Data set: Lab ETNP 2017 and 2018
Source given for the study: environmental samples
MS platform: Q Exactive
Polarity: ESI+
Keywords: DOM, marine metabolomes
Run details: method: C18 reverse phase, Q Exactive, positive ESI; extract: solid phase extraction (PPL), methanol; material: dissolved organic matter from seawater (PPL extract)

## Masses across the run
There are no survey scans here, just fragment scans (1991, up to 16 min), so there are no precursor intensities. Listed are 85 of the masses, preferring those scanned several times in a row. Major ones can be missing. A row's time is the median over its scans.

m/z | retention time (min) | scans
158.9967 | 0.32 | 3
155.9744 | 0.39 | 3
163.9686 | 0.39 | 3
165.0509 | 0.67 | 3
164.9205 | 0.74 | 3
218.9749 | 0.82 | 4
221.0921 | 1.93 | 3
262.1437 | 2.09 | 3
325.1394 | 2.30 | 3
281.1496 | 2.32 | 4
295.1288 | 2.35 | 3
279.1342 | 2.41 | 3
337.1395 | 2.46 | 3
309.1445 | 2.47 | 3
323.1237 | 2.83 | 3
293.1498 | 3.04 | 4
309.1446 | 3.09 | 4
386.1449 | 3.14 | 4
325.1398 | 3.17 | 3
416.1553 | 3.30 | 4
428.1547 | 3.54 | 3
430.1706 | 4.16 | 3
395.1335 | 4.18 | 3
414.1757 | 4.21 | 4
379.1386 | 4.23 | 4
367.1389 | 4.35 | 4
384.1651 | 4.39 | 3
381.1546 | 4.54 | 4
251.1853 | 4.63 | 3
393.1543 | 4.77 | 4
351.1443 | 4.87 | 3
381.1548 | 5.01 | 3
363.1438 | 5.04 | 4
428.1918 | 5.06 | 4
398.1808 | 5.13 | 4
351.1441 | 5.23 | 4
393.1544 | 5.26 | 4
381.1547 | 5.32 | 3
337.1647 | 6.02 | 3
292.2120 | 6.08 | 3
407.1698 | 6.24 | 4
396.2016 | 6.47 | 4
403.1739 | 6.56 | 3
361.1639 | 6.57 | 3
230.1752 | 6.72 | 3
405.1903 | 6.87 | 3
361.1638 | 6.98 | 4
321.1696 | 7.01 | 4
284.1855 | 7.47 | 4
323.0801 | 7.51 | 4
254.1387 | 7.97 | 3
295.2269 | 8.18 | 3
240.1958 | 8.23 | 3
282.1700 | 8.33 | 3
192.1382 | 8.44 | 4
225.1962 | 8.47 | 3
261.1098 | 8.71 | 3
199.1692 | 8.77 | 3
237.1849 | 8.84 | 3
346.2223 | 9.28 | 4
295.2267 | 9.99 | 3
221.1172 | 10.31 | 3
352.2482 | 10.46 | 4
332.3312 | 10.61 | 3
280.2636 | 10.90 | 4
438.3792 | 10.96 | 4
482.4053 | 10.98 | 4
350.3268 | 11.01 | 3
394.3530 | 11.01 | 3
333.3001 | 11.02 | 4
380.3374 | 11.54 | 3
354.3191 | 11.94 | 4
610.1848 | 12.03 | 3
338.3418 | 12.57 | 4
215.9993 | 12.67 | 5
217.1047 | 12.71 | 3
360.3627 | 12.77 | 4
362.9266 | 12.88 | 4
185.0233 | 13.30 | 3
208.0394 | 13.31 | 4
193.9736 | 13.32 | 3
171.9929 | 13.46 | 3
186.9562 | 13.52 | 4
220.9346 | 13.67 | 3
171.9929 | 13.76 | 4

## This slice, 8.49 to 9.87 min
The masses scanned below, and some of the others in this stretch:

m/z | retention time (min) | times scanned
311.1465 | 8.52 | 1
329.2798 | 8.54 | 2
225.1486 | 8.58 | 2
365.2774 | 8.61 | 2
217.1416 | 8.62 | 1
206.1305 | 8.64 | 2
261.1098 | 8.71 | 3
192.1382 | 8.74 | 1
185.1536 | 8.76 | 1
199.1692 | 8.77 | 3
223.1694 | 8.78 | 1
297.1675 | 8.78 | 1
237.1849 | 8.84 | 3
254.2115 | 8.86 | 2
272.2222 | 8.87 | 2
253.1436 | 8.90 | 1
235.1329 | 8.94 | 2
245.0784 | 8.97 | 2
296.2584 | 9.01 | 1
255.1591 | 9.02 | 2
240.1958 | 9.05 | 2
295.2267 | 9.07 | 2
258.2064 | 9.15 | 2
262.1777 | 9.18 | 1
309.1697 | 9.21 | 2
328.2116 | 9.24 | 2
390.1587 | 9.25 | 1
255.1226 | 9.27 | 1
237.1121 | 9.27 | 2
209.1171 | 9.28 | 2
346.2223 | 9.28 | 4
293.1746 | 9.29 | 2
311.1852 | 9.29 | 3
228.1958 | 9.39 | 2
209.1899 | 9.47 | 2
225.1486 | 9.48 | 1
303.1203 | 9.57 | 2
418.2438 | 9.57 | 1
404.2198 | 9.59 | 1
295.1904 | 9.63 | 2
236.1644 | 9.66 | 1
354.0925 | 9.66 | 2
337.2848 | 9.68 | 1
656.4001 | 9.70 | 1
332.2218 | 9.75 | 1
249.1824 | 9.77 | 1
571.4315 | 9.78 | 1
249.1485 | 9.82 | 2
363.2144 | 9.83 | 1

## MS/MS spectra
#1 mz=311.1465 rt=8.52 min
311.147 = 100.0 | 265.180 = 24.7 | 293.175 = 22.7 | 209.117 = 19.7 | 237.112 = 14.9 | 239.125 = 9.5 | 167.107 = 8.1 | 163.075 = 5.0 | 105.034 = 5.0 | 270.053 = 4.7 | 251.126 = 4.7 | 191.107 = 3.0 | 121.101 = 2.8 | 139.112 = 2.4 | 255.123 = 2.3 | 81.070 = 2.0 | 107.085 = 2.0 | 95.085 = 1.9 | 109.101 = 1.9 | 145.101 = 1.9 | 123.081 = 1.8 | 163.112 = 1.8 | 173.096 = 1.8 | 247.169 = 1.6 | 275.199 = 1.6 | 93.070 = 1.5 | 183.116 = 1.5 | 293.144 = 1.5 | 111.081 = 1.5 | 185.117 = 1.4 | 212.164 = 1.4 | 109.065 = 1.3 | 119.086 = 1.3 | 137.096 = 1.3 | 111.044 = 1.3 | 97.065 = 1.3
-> Tentative composition C14H24NaO6+. This ion alone may not settle the call.
Peak assignments:
311.147 C14H24NaO6+ (precursor)
255.123 C13H19O5+
251.126 C12H20NaO4+ (C2H4O2 lost)
239.125 C11H20NaO4+ (C3H4O2 lost)
237.112 C13H17O4+
209.117 C12H17O3+
191.107 C12H15O2+
185.117 C10H17O3+
173.096 C12H13O+
167.107 C10H15O2+
163.112 C11H15O+
163.075 C10H11O2+
145.101 C11H13+
139.112 C9H15O+
137.096 C9H13O+
123.081 C8H11O+
121.101 C9H13+
119.086 C9H11+
111.081 C7H11O+
111.044 C6H7O2+
109.101 C8H13+
109.065 C7H9O+
107.085 C8H11+
105.034 C7H5O+
97.065 C6H9O+
95.085 C7H11+
93.070 C7H9+
81.070 C6H9+

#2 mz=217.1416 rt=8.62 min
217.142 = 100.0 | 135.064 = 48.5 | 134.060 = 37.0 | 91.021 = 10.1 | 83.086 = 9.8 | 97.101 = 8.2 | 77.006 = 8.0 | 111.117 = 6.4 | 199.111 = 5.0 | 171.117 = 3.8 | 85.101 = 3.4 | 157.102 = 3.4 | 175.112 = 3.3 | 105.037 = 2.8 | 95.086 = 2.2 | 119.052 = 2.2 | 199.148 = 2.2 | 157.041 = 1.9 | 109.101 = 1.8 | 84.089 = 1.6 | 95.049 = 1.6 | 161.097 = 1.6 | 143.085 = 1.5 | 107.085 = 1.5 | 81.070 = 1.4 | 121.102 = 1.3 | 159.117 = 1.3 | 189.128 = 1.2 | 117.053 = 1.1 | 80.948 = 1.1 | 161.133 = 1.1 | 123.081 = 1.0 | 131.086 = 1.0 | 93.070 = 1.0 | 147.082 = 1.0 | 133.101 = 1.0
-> Ion formula C14H18NO+; adduct and structure open. What was isolated is the M+1 isotope of that ion.

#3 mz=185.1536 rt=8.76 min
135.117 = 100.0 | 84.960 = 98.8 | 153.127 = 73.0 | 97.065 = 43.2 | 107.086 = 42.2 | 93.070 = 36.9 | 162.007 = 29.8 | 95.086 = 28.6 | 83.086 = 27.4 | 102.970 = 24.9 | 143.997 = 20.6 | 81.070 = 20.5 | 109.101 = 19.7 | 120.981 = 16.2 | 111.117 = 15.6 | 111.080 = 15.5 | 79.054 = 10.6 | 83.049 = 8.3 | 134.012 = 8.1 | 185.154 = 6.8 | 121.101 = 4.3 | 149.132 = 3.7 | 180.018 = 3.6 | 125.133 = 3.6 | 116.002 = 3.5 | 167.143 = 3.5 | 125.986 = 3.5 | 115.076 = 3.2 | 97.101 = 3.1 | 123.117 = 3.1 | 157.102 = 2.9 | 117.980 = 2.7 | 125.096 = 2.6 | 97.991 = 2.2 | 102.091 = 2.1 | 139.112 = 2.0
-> Likely formula C11H20O2 ([M+H]+, ion C11H21O2+).
Peak assignments:
185.154 C11H21O2+ (precursor)
153.127 C10H17O+ (CH4O lost)
135.117 C10H15+
121.101 C9H13+
111.117 C8H15+ (C3H6O2 lost)
111.080 C7H11O+ (C4H10O lost)
109.101 C8H13+ (C3H8O2 lost)
107.086 C8H11+
97.065 C6H9O+ (C5H12O lost)
95.086 C7H11+ (C4H10O2 lost)
93.070 C7H9+
83.086 C6H11+
83.049 C5H7O+
81.070 C6H9+
79.054 C6H7+

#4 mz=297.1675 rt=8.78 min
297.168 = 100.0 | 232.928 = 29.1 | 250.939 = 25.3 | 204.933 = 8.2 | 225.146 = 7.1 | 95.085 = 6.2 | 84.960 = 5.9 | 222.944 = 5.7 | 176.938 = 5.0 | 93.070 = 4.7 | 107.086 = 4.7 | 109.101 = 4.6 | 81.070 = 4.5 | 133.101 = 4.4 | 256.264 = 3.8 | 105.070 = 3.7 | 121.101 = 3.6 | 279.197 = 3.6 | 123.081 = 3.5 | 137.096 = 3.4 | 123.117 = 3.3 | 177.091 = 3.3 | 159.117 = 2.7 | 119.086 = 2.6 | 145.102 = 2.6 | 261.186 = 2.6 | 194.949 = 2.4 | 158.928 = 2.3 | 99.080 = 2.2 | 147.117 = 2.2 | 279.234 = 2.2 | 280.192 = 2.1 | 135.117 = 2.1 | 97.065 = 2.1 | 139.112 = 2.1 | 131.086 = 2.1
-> Ion formula C14H26NaO5+; adduct and structure open. This ion alone may not settle the call.

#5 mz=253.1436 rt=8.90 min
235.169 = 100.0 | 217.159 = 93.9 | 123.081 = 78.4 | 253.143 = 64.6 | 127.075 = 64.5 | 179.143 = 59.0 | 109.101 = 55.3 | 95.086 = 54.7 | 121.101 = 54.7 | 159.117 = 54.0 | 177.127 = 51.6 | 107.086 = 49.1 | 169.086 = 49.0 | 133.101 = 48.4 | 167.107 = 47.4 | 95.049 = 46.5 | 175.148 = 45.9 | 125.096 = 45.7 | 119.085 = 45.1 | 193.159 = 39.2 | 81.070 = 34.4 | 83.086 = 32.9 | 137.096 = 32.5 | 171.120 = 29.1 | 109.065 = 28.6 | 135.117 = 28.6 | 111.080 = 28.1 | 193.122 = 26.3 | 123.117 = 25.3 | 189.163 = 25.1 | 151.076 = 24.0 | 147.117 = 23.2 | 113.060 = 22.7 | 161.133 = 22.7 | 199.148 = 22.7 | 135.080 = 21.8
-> Tentative composition C14H21O4+.
Peak assignments:
253.143 C14H21O4+ (precursor)
193.122 C12H17O2+ (C2H4O2 lost)
179.143 C12H19O+ (C2H2O3 lost)
177.127 C12H17O+ (C2H4O3 lost)
175.148 C13H19+ (CH2O4 lost)
169.086 C9H13O3+ (C5H8O lost)
167.107 C10H15O2+ (C4H6O2 lost)
161.133 C12H17+ (C2H4O4 lost)
159.117 C12H15+ (C2H6O4 lost)
151.076 C9H11O2+
147.117 C11H15+
137.096 C9H13O+
135.117 C10H15+
135.080 C9H11O+
133.101 C10H13+
127.075 C7H11O2+
125.096 C8H13O+
123.117 C9H15+
123.081 C8H11O+
121.101 C9H13+
119.085 C9H11+
113.060 C6H9O2+
111.080 C7H11O+
109.101 C8H13+
109.065 C7H9O+
107.086 C8H11+
95.086 C7H11+
95.049 C6H7O+
83.086 C6H11+
81.070 C6H9+

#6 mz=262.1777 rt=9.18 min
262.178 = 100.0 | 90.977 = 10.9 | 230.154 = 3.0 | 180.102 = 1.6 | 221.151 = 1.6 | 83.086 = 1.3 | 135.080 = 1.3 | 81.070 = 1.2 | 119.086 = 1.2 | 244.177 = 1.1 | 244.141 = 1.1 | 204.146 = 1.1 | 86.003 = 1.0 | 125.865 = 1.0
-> Ion formula C14H25NNaO2+; adduct and structure open. This ion alone may not settle the call.

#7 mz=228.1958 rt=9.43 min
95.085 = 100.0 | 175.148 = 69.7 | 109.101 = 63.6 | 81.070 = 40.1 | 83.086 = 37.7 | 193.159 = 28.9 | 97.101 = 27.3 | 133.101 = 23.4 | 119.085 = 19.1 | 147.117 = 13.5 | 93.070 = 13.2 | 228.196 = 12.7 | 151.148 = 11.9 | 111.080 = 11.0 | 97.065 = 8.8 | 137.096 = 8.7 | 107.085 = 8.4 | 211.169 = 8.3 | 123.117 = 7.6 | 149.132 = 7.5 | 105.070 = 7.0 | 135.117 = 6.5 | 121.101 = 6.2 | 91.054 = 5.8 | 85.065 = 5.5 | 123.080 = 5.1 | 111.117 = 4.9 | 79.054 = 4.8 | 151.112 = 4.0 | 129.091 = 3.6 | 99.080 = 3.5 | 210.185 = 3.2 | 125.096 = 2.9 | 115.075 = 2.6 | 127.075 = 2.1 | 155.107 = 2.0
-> Ion formula C13H26NO2+; adduct and structure open. Class: Fatty Acyls.
Peak assignments:
228.196 C13H26NO2+ (precursor)
211.169 C13H23O2+ (NH3 lost)
193.159 C13H21O+ (H2O + NH3 lost)
175.148 C13H19+ (2 H2O + NH3 lost)
151.148 C11H19+ (C2H7NO2 lost)
149.132 C11H17+
147.117 C11H15+
135.117 C10H15+
133.101 C10H13+
123.117 C9H15+
123.080 C8H11O+
121.101 C9H13+
119.085 C9H11+
111.117 C8H15+
111.080 C7H11O+
109.101 C8H13+
107.085 C8H11+
105.070 C8H9+
97.101 C7H13+
97.065 C6H9O+
95.085 C7H11+
93.070 C7H9+
91.054 C7H7+
85.065 C5H9O+
83.086 C6H11+
81.070 C6H9+
79.054 C6H7+

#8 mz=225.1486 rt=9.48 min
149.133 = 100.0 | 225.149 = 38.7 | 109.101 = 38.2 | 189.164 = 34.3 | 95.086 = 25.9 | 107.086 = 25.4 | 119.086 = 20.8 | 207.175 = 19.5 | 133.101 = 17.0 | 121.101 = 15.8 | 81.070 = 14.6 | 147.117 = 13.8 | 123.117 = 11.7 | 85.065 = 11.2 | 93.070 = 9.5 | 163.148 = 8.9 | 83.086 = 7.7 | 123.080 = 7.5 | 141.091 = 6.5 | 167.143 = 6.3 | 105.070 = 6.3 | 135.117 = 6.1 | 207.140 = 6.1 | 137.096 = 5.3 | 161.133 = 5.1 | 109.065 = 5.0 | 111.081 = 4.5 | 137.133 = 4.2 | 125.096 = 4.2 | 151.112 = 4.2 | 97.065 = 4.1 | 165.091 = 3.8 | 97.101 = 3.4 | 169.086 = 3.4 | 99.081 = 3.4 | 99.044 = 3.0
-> Ion formula C13H21O3+; adduct and structure open.
Peak assignments:
225.149 C13H21O3+ (precursor)
167.143 C11H19O+ (C2H2O2 lost)
163.148 C12H19+ (CH2O3 lost)
161.133 C12H17+ (CH2O2 + H2O lost)
151.112 C10H15O+ (C3H6O2 lost)
149.133 C11H17+ (C2H4O3 lost)
147.117 C11H15+ (C2H6O3 lost)
141.091 C8H13O2+ (C5H8O lost)
137.133 C10H17+ (C3H4O3 lost)
137.096 C9H13O+ (C4H8O2 lost)
135.117 C10H15+ (C3H6O3 lost)
133.101 C10H13+ (C3H8O3 lost)
125.096 C8H13O+
123.117 C9H15+
123.080 C8H11O+
121.101 C9H13+
119.086 C9H11+
111.081 C7H11O+
109.101 C8H13+
109.065 C7H9O+
107.086 C8H11+
105.070 C8H9+
97.065 C6H9O+
95.086 C7H11+
93.070 C7H9+
85.065 C5H9O+
83.086 C6H11+
81.070 C6H9+

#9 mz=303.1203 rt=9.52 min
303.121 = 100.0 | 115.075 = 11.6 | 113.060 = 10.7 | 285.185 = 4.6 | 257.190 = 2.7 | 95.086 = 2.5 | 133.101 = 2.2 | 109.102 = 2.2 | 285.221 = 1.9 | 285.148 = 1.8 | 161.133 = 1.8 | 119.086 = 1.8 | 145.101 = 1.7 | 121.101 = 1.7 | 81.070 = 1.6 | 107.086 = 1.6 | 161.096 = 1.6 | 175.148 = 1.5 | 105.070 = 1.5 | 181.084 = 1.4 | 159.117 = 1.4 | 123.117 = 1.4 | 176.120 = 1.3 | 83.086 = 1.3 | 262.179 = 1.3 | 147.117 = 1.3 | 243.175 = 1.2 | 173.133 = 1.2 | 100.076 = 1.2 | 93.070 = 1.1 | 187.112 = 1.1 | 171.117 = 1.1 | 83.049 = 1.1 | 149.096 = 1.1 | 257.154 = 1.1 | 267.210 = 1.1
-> Likely formula C15H20O5 ([M+Na]+, ion C15H20NaO5+).
Peak assignments:
303.121 C15H20NaO5+ (precursor)
187.112 C13H15O+
181.084 C8H14NaO3+
176.120 C12H16O+•
175.148 C13H19+
173.133 C13H17+
171.117 C13H15+
161.133 C12H17+
161.096 C11H13O+
159.117 C12H15+
149.096 C10H13O+
147.117 C11H15+
145.101 C11H13+
133.101 C10H13+
123.117 C9H15+
121.101 C9H13+
119.086 C9H11+
115.075 C6H11O2+
113.060 C6H9O2+
109.102 C8H13+
107.086 C8H11+
105.070 C8H9+
95.086 C7H11+
93.070 C7H9+
83.086 C6H11+
83.049 C5H7O+
81.070 C6H9+

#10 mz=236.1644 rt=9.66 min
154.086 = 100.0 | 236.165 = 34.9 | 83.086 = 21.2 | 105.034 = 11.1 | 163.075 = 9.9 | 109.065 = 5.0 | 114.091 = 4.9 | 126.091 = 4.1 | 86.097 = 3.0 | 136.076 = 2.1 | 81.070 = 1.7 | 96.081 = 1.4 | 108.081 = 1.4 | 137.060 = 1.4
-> Ion formula C14H22NO2+; adduct and structure open.
Peak assignments:
236.165 C14H22NO2+ (precursor)
163.075 C10H11O2+ (C4H11N lost)
154.086 C8H12NO2+ (C6H10 lost)
126.091 C7H12NO+
114.091 C6H12NO+
109.065 C7H9O+
105.034 C7H5O+
83.086 C6H11+

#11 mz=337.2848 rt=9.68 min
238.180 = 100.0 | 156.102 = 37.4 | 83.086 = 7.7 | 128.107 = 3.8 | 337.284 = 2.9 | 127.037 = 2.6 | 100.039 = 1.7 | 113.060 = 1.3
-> Likely formula C20H36N2O2 ([M+H]+, ion C20H37N2O2+).
Peak assignments:
337.284 C20H37N2O2+ (precursor)
238.180 C14H24NO2+ (C6H13N lost)
156.102 C8H14NO2+
83.086 C6H11+

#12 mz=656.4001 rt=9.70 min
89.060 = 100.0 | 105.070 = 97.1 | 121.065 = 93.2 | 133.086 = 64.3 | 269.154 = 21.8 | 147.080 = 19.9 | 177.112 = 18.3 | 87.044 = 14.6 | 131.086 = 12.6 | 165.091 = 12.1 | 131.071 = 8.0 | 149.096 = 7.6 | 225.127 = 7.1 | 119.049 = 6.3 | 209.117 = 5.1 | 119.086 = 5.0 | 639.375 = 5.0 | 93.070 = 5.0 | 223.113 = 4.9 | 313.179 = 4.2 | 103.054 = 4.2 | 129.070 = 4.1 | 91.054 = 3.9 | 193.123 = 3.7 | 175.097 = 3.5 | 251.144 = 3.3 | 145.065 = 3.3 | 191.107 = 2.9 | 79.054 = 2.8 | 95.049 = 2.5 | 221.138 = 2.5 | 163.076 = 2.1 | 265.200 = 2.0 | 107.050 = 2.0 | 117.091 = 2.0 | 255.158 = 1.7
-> Likely formula C34H54O11 ([M+NH4]+, ion C34H58NO11+).
Chance of each structure for C34H54O11 [M+NH4]+:
CC(c1ccccc1)c1ccc(OCCOCCOCCOCCOCCOCCOCCOCCOCCOCCO)cc1 (in silico): 0.08
CC(c1ccccc1)c1ccccc1OCCOCCOCCOCCOCCOCCOCCOCCOCCOCCO (in silico): 0.03
none of these: 0.89
Peak assignments:
639.375 C34H55O11+ (NH3 lost)
269.154 C18H21O2+
225.127 C16H17O+
223.113 C16H15O+
209.117 C12H17O3+
177.112 C8H17O4+
165.091 C10H13O2+
149.096 C10H13O+
147.080 C10H11O+
133.086 C6H13O3+
131.086 C10H11+
131.071 C6H11O3+
129.070 C10H9+
121.065 C8H9O+
119.086 C9H11+
119.049 C8H7O+
105.070 C8H9+
103.054 C8H7+
93.070 C7H9+
89.060 C4H9O2+
87.044 C4H7O2+

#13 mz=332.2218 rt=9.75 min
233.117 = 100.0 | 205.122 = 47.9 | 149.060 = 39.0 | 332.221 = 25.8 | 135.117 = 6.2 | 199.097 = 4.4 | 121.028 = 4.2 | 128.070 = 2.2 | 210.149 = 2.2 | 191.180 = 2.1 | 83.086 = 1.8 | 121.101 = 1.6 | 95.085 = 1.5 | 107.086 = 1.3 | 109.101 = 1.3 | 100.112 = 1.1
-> Ion formula C20H30NO3+; adduct and structure open.
Peak assignments:
332.221 C20H30NO3+ (precursor)
233.117 C14H17O3+ (C6H13N lost)
205.122 C13H17O2+
149.060 C9H9O2+
135.117 C10H15+
121.028 C7H5O2+

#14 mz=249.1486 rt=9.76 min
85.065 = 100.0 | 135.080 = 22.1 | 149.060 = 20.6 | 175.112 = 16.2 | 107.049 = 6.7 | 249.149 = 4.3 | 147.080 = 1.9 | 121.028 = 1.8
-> Ion formula C15H21O3+; adduct and structure open.
Peak assignments:
249.149 C15H21O3+ (precursor)
175.112 C12H15O+ (C3H6O2 lost)
149.060 C9H9O2+
135.080 C9H11O+
107.049 C7H7O+
85.065 C5H9O+

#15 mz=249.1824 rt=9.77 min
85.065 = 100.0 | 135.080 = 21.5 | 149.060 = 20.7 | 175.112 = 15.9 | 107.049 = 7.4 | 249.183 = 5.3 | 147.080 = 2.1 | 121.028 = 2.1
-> Likely formula C14H26O2 ([M+Na]+, ion C14H26NaO2+). This ion alone may not settle the call.
Peak assignments:
249.183 C14H26NaO2+ (precursor)
85.065 C5H9O+

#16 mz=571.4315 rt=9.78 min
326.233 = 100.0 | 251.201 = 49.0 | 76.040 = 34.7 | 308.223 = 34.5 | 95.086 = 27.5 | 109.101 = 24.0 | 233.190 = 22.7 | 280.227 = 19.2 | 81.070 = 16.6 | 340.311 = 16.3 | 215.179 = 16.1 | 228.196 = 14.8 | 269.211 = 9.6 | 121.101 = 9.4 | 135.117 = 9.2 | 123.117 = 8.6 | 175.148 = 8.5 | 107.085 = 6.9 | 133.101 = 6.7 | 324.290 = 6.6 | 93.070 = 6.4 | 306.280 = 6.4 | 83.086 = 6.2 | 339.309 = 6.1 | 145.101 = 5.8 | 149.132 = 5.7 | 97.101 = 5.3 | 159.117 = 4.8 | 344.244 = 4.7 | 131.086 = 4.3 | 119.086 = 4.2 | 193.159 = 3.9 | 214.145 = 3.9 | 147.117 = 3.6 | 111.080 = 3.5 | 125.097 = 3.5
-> Likely formula C31H55NO7 ([M+NH4]+, ion C31H59N2O7+).
Peak assignments:
344.244 C18H34NO5+
326.233 C18H32NO4+
324.290 C20H38NO2+
308.223 C18H30NO3+
306.280 C20H36NO+
280.227 C17H30NO2+
269.211 C16H29O3+
251.201 C16H27O2+
233.190 C16H25O+
228.196 C13H26NO2+
215.179 C16H23+
175.148 C13H19+
159.117 C12H15+
149.132 C11H17+
145.101 C11H13+
135.117 C10H15+
133.101 C10H13+
131.086 C10H11+
123.117 C9H15+
121.101 C9H13+
119.086 C9H11+
109.101 C8H13+
107.085 C8H11+
97.101 C7H13+
95.086 C7H11+
93.070 C7H9+
83.086 C6H11+
81.070 C6H9+
76.040 C2H6NO2+

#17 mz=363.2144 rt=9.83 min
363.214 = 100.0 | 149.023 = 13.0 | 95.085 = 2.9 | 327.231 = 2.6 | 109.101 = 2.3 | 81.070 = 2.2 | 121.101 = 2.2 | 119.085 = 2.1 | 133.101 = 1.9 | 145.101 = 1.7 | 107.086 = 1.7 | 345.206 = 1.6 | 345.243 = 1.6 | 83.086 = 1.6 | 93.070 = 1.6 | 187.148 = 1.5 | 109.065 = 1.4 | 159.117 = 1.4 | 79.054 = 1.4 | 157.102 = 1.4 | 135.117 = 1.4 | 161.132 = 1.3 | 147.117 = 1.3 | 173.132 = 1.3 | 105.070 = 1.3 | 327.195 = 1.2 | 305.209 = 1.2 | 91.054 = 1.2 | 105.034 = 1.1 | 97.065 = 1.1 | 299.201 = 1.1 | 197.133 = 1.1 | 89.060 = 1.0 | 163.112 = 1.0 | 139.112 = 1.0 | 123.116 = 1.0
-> Ion formula C19H32NaO5+; adduct and structure open. This ion alone may not settle the call.
Peak assignments:
363.214 C19H32NaO5+ (precursor)
305.209 C17H30NaO3+ (C2H2O2 lost)
197.133 C15H17+
187.148 C14H19+
173.132 C13H17+
163.112 C11H15O+
161.132 C12H17+
159.117 C12H15+
157.102 C12H13+
149.023 C8H5O3+
147.117 C11H15+
145.101 C11H13+
139.112 C9H15O+
135.117 C10H15+
133.101 C10H13+
123.116 C9H15+
121.101 C9H13+
119.085 C9H11+
109.101 C8H13+
109.065 C7H9O+
107.086 C8H11+
105.070 C8H9+
105.034 C7H5O+
97.065 C6H9O+
95.085 C7H11+
93.070 C7H9+
91.054 C7H7+
83.086 C6H11+
81.070 C6H9+
79.054 C6H7+

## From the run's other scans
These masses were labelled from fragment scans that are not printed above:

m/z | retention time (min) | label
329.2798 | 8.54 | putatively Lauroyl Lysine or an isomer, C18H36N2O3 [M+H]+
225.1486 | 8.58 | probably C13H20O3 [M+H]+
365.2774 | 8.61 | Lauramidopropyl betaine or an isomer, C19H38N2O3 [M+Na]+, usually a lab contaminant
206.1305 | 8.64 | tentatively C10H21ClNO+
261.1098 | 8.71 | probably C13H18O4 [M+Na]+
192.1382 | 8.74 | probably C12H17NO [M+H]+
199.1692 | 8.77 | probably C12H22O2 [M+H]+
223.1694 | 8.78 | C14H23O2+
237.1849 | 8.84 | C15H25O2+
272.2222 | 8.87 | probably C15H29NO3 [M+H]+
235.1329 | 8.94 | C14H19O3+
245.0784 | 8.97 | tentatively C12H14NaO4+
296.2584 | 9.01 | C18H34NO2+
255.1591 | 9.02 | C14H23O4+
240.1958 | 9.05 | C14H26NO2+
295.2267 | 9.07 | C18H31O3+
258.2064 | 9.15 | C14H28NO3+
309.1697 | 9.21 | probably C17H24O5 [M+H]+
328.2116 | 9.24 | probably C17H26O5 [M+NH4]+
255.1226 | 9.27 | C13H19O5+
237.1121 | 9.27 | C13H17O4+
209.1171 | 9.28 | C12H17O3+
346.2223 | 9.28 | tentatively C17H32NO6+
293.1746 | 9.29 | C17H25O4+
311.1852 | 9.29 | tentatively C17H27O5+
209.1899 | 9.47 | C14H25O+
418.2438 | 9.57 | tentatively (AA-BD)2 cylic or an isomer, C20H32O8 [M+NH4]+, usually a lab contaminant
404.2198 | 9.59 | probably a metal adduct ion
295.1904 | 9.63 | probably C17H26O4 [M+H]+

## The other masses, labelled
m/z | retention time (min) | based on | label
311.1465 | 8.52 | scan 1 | tentatively C14H24NaO6+
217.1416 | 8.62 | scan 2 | perhaps an isotope peak of C14H18NO+
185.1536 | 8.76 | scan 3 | probably C11H20O2 [M+H]+
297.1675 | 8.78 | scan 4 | probably C14H26NaO5+
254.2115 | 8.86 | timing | probably [M+H-H2O]+ of the molecule that gives 272.2222 (C15H29NO3)
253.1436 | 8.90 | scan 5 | tentatively C14H21O4+
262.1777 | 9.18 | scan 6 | probably C14H25NNaO2+
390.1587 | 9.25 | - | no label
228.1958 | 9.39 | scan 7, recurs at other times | C13H26NO2+ (perhaps background, or a peak's tail)
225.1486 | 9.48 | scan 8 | C13H21O3+
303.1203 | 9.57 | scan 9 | probably C15H20O5 [M+Na]+
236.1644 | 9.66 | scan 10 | C14H22NO2+
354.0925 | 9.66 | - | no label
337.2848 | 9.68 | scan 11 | probably C20H36N2O2 [M+H]+
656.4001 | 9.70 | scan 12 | probably C34H54O11 [M+NH4]+
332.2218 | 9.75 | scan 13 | C20H30NO3+
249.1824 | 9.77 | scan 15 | probably C14H26O2 [M+Na]+
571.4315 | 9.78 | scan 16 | probably C31H55NO7 [M+NH4]+
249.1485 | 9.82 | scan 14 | C15H21O3+
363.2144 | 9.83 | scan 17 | probably C19H32NaO5+

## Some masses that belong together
- At 8.87 min, 2 masses probably come from one molecule, C15H29NO3: 272.2222 [M+H]+ and 254.2115 [M+H-H2O]+.